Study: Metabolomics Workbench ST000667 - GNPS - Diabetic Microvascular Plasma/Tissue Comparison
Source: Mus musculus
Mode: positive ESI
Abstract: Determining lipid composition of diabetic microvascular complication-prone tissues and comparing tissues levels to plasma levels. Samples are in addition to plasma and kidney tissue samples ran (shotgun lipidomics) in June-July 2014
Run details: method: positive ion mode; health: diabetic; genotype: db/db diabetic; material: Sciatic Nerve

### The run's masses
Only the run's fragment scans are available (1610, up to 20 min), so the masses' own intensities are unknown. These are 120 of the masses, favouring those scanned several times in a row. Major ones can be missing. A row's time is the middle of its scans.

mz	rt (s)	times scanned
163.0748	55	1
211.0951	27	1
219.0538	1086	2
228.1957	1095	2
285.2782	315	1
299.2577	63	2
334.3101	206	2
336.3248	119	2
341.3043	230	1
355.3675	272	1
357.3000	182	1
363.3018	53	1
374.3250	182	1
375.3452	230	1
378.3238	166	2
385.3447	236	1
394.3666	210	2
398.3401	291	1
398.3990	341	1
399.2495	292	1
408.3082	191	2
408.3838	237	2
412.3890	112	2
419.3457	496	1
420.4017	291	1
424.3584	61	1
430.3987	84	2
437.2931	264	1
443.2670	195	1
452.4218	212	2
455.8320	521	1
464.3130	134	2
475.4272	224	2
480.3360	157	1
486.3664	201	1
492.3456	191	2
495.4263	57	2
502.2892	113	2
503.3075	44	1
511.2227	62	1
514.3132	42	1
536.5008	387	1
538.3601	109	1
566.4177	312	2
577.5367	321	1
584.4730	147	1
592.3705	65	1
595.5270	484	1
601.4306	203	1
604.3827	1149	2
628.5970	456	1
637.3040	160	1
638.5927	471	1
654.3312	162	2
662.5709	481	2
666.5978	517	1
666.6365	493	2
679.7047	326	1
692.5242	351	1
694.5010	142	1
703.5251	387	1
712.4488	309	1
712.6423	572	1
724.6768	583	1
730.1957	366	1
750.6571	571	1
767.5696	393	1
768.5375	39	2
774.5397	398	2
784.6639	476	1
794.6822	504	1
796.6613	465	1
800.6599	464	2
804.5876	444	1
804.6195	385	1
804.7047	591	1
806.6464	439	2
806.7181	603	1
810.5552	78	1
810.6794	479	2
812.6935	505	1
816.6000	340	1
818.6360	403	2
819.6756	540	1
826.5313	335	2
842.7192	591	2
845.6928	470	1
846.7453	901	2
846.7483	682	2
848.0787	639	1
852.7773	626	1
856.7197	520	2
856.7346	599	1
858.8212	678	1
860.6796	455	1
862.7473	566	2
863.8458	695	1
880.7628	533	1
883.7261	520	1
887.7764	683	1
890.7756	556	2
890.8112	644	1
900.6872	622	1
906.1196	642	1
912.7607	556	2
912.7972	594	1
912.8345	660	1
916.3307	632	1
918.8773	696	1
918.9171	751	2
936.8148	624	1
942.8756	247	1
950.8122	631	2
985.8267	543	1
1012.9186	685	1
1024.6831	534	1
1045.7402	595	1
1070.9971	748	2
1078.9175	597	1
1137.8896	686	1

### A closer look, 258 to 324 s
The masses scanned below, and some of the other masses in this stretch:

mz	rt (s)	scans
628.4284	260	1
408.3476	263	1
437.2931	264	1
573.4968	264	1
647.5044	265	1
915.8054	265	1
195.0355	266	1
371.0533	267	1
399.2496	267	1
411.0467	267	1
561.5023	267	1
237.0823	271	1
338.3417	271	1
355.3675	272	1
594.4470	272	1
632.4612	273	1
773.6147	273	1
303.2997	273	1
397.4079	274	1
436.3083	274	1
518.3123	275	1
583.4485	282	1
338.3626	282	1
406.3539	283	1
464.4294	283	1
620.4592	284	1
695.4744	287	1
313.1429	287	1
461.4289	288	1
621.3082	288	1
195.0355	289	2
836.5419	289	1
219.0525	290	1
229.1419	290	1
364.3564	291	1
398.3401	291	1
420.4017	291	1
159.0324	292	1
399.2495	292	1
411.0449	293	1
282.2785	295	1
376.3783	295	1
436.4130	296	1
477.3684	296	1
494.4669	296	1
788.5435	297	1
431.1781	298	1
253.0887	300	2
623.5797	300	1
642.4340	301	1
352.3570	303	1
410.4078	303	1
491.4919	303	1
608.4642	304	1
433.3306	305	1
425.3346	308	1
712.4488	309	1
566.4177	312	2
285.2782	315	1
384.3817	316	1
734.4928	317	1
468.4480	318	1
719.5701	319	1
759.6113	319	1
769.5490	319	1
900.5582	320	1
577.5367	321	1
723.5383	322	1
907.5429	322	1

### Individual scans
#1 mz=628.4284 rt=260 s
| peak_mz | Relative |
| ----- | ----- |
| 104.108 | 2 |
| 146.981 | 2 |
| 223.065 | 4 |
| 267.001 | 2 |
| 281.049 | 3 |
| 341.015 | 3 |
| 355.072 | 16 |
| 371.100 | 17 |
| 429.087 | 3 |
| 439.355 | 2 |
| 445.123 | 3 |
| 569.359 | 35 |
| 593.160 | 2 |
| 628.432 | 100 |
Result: Ion C32H64NNaO7P+, likely [M+Na]+ of C32H64NO7P; structure open. (p = 0.90). Class: Glycerophospholipids.
Peak formulas, by exact mass: 104.108 C5H14NO+; 569.359 C29H55NaO7P+ (loss of C3H9N); 628.432 C32H64NNaO7P+ precursor

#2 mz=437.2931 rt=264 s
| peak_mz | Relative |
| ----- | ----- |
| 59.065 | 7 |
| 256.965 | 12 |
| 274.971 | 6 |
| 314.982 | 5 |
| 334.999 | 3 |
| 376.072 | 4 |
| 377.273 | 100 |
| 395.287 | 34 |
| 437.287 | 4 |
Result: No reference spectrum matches. Formula: undetermined. Neutral losses: C2H2O to 395.287, C2H4O2 to 377.273.

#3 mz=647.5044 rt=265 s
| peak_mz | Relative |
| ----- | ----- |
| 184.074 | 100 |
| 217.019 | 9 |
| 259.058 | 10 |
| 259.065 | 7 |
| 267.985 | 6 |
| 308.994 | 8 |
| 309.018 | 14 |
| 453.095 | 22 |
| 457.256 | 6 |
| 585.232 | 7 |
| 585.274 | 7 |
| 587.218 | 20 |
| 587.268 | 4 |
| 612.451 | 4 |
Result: Ion C35H72N2O6P+, likely [M+H]+ of C35H71N2O6P; structure open. (p = 0.87). Class: Sphingolipids. A better scan would help confirm this.
Peak formulas, by exact mass: 184.074 C5H15NO4P+

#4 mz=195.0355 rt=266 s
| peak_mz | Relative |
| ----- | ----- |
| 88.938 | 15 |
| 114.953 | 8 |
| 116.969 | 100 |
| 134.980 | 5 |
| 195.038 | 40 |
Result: Likely inorganic or metal-containing ion. (p = 0.80)

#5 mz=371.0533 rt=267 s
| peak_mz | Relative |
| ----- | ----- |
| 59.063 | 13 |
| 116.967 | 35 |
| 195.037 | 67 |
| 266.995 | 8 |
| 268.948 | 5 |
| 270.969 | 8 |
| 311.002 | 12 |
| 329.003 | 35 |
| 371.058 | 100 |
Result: Likely metal adduct ion. (p = 0.78)

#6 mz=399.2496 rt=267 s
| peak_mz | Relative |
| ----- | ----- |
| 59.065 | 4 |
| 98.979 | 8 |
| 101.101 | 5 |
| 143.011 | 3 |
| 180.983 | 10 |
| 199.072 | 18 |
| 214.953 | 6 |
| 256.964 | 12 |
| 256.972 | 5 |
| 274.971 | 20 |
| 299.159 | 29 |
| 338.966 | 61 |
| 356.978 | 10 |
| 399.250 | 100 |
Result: Best ion formula, uncertain: C18H40O7P+.

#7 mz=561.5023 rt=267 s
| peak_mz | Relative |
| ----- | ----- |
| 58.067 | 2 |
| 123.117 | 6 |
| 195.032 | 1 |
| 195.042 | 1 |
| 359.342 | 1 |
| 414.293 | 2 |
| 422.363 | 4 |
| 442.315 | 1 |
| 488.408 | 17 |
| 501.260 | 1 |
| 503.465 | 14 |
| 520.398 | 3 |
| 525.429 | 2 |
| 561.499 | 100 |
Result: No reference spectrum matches. Formula: undetermined. Small ions: 123.117 C9H15+, 58.067 C3H8N+.

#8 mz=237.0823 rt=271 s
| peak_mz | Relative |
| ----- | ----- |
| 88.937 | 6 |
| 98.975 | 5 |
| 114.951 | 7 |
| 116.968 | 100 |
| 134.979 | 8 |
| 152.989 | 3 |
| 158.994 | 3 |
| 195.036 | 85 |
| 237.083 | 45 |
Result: Likely inorganic or metal-containing ion. (p = 0.93)

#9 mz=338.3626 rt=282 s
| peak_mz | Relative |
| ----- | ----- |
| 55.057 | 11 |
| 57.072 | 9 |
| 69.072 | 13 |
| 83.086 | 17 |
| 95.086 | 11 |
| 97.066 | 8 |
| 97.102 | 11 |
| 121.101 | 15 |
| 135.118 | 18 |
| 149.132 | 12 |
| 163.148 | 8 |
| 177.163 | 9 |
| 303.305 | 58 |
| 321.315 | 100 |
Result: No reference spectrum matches. Formula: undetermined. Small ions: 135.118 C10H15+, 121.101 C9H13+, 97.102 C7H13+, 95.086 C7H11+, 83.086 C6H11+.

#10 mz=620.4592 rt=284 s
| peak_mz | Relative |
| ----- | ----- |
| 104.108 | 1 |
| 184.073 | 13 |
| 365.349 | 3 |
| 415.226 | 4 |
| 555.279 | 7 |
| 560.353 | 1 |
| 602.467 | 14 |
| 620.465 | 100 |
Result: Best ion formula, uncertain: C33H67NO7P+.

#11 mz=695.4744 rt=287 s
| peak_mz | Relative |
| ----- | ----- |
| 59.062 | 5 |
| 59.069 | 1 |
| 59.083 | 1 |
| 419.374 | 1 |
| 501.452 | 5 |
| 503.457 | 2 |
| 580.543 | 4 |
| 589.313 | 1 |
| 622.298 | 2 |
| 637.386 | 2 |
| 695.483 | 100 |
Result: Best ion formula, uncertain: C45H63N2O4+. This ion alone may not settle the call.

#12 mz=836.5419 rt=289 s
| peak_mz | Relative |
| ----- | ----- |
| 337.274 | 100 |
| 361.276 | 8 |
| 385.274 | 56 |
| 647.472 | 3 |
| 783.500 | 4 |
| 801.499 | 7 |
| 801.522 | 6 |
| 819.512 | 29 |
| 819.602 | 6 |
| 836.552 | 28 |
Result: The ion is C46H79NO10P+. (p = 0.99). Class: Glycerophospholipids.
Peak formulas, by exact mass: 337.274 C21H37O3+; 361.276 C23H37O3+; 783.500 C46H72O8P+ (loss of 2 H2O + NH3); 836.552 C46H79NO10P+ precursor

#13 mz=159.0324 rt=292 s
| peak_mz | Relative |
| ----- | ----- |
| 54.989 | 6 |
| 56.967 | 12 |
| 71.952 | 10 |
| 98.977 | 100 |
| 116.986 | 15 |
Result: Likely inorganic or metal-containing ion. (p = 0.80)

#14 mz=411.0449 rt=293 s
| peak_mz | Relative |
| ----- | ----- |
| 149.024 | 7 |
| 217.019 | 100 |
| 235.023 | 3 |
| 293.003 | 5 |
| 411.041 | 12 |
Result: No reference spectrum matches. Tentative formulas, best first: C17H16O10P+ 0.16.

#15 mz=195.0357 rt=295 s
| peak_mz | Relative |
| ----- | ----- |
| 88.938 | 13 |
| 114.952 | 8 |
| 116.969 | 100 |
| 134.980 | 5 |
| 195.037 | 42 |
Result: Likely inorganic or metal-containing ion. (p = 0.80)

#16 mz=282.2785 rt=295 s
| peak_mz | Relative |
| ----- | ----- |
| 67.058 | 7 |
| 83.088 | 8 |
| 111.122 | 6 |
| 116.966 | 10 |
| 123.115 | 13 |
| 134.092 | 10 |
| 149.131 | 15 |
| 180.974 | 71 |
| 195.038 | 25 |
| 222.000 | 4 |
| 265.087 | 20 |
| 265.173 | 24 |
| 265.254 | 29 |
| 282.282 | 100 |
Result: Best ion formula, uncertain: C18H36NO+.

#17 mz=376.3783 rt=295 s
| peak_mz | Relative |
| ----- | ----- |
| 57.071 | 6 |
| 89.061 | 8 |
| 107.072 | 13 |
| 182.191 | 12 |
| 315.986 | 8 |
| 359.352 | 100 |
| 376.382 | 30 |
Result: Ion C22H50NO3+, likely [M+NH4]+ of C22H46O3; structure open. A better scan would help confirm this. (p = 0.83).
Peak formulas, by exact mass: 182.191 C12H24N+; 359.352 C22H47O3+ (loss of NH3); 376.382 C22H50NO3+ precursor
Structure candidates for C22H46O3 [M+NH4]+, most likely first: 0.45 2-(2-octadecoxyethoxy)ethanol, CCCCCCCCCCCCCCCCCCOCCOCCO; 0.55 other

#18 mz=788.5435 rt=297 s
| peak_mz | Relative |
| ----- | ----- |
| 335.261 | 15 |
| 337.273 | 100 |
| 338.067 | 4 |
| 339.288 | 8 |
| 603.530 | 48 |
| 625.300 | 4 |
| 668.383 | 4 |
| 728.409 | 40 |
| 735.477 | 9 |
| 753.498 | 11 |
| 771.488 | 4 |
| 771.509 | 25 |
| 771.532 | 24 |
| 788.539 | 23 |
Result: Level 3: PS 36:2 | C42H78NO10P | [M+H]+.
Peak formulas, by exact mass: 335.261 C21H35O3+; 337.273 C21H37O3+; 339.288 C21H39O3+; 788.539 C42H79NO10P+ precursor

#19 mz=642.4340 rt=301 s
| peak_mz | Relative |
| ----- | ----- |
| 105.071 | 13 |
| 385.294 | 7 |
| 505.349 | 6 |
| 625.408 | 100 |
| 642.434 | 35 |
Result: Best ion formula, uncertain: C38H60NO7+. (p = 0.51).
Peak formulas, by exact mass: 385.294 C22H41O5+; 625.408 C38H57O7+ (loss of NH3); 642.434 C38H60NO7+ precursor
Structure candidates for C38H56O7 [M+NH4]+, most likely first: 0.10 CCCCCCCCCCCCCCCC(=O)OCC(O)C1OC(c2ccc(C)cc2)OC2COC(c3ccc(C)cc3)OC21 (in silico); 0.90 other

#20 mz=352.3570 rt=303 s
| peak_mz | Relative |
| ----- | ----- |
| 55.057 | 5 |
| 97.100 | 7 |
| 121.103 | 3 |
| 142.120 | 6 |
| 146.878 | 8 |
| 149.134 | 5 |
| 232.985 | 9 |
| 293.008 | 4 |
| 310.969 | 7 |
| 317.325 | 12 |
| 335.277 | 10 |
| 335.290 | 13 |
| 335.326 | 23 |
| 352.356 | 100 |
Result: Best ion formula, uncertain: C23H46NO+. A better scan would help confirm this.

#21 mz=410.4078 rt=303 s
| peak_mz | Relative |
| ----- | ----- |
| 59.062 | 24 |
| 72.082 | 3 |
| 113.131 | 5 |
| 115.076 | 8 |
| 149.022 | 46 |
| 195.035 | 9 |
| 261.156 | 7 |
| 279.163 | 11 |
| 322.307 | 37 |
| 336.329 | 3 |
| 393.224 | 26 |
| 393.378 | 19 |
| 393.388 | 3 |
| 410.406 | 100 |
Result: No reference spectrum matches. Formula: undetermined. Small ions: 72.082 C4H10N+, 59.062 C2H7N2+.

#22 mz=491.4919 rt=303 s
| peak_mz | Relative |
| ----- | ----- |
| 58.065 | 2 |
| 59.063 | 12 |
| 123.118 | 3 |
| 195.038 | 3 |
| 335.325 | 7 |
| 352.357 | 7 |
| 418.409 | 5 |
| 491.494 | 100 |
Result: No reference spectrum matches. Formula: undetermined. Small ions: 123.118 C9H15+, 58.065 C3H8N+.

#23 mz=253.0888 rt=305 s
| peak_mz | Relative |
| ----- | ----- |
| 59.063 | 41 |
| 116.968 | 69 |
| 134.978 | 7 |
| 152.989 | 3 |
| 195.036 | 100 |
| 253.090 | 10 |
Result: The ion is C9H17O8+. Possibly formed in the source. Much of the strong signal is not assigned to this ion.

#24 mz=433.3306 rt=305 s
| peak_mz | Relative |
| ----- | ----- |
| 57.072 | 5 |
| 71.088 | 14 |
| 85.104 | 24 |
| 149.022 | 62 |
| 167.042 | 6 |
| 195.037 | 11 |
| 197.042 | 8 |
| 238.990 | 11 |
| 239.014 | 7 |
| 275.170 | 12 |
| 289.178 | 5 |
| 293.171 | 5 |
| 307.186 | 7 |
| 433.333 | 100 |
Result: The ion is C27H45O4+. A better scan would help confirm this.

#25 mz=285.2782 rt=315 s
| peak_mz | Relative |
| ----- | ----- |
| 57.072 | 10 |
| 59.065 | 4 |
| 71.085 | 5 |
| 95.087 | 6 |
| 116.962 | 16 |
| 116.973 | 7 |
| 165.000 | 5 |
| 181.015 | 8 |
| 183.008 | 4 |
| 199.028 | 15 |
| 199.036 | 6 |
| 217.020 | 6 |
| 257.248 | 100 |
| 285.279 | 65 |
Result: [M+H]+ of C18H36O2; a weak lead is ethyl hexadecanoate, CCCCCCCCCCCCCCCC(=O)OCC or something close to it. (p = 0.58). Class: Fatty Acyls.
Peak formulas, by exact mass: 71.085 C5H11+; 95.087 C7H11+; 257.248 C16H33O2+ (loss of C2H4); 285.279 C18H37O2+ precursor
Structure candidates for C18H36O2 [M+H]+, most likely first: 0.23 ethyl hexadecanoate, CCCCCCCCCCCCCCCC(=O)OCC; 0.06 Butyl myristate, CCCCCCCCCCCCCC(=O)OCCCC; 0.71 other

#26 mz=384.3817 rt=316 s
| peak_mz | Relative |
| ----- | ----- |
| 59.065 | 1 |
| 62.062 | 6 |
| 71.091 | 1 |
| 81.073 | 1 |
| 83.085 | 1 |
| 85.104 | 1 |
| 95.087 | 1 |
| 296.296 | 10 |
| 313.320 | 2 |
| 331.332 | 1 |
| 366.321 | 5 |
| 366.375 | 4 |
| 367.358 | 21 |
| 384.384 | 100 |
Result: [M+H]+ of C24H49NO2; a weak lead is NAE 22:0, CCCCCCCCCCCCCCCCCCCCCC(=O)NCCO or something close to it. (p = 0.66).
Peak formulas, by exact mass: 83.085 C6H11+; 95.087 C7H11+; 296.296 C19H38NO+ (loss of C5H12O); 366.375 C24H48NO+ (loss of H2O); 367.358 C24H47O2+ (loss of NH3); 384.384 C24H50NO2+ precursor

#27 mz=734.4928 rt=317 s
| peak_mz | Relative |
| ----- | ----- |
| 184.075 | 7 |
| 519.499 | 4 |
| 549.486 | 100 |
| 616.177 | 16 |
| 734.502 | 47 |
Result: Level 3: PS 32:1 | C38H72NO10P | [M+H]+.
Peak formulas, by exact mass: 549.486 C35H65O4+ (loss of C3H8NO6P); 734.502 C38H73NO10P+ precursor

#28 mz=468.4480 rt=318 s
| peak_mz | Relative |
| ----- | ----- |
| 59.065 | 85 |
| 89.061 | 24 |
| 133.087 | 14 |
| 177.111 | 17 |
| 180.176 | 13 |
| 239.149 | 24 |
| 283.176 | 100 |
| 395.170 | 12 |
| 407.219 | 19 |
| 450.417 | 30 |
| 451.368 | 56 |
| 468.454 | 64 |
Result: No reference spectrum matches. Formula: undetermined. Small ions: 133.087 C6H13O3+, 89.061 C4H9O2+. Often a marker: 89.061 (polyethylene glycol unit); isomers are possible.

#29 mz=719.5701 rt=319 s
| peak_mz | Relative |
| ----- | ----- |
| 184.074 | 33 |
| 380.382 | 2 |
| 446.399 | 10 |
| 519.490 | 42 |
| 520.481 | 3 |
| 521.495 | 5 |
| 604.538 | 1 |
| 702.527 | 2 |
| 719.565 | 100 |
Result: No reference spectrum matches. Tentative formulas, best first: C39H80N2O7P+ 0.08.

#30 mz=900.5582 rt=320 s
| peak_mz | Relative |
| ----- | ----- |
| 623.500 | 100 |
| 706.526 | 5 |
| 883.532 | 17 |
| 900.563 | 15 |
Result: PI 38:6, C47H79O13P, [M+NH4]+; phosphatidylinositol by its class-specific fragments.
Peak formulas, by exact mass: 706.526 C41H72NO8+ (loss of C6H11O5P); 883.532 C47H80O13P+ (loss of NH3); 900.563 C47H83NO13P+ precursor

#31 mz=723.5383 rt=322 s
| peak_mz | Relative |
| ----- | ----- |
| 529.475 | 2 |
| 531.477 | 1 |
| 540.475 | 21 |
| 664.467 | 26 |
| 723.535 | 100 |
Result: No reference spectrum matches. Tentative formulas, best first: C39H77N2NaO6P+ 0.16. Neutral losses: C3H9N to 664.467.

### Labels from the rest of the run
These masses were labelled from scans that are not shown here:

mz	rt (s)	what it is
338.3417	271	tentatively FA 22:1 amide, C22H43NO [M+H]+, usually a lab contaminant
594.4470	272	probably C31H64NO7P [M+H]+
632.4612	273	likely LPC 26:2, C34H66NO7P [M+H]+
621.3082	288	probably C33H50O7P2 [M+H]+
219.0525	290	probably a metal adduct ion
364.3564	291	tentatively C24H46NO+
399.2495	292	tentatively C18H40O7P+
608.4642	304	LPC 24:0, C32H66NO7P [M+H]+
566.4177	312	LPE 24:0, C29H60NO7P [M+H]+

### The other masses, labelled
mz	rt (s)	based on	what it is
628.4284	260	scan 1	probably C32H64NO7P [M+Na]+
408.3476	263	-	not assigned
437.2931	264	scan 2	not assigned
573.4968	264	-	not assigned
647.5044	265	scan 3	probably C35H71N2O6P [M+H]+
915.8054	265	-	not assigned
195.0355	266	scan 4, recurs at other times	probably an inorganic or metal-containing ion (perhaps background, or a peak's tail)
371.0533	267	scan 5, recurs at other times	probably a metal adduct ion (perhaps background, or a peak's tail)
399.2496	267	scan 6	tentatively C18H40O7P+
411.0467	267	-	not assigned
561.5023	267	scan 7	not assigned
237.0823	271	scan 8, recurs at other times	probably an inorganic or metal-containing ion (perhaps background, or a peak's tail)
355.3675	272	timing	probably [M+NH4]+ of the molecule that gives 338.3417 (tentatively FA 22:1 amide), usually a lab contaminant
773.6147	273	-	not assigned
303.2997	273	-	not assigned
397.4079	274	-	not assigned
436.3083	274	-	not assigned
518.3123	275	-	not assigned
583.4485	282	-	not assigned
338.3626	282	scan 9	not assigned
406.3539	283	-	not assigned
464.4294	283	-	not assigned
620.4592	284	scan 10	tentatively C33H67NO7P+
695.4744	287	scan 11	tentatively C45H63N2O4+
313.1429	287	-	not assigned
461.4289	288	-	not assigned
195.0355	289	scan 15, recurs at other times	probably an inorganic or metal-containing ion (perhaps background, or a peak's tail)
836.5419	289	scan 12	C46H79NO10P+
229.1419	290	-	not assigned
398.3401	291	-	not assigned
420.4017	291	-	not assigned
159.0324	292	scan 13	probably an inorganic or metal-containing ion
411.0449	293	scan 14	not assigned
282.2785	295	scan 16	tentatively C18H36NO+
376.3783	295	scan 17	probably C22H46O3 [M+NH4]+
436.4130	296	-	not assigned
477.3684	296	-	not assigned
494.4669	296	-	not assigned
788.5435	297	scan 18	PS 36:2, C42H78NO10P [M+H]+
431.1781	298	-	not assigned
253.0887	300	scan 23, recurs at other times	probably C9H17O8+ (the spectrum may be mixed) (perhaps background, or a peak's tail)
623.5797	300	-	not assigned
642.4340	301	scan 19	tentatively C38H60NO7+
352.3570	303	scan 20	tentatively C23H46NO+
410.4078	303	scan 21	not assigned
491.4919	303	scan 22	not assigned
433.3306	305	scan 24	probably C27H45O4+
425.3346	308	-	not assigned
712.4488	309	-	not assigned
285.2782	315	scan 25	tentatively ethyl hexadecanoate or an isomer, C18H36O2 [M+H]+
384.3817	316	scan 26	tentatively NAE 22:0 or an isomer, C24H49NO2 [M+H]+
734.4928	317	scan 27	PS 32:1, C38H72NO10P [M+H]+
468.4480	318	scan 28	not assigned
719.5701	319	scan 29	not assigned
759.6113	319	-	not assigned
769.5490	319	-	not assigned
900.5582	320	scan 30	PI 38:6, C47H79O13P [M+NH4]+
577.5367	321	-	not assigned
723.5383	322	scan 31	not assigned
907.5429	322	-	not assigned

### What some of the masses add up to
- At 271 s, 2 masses probably come from one molecule, tentatively FA 22:1 amide (C22H43NO), usually a lab contaminant: 338.3417 [M+H]+ and 355.3675 [M+NH4]+.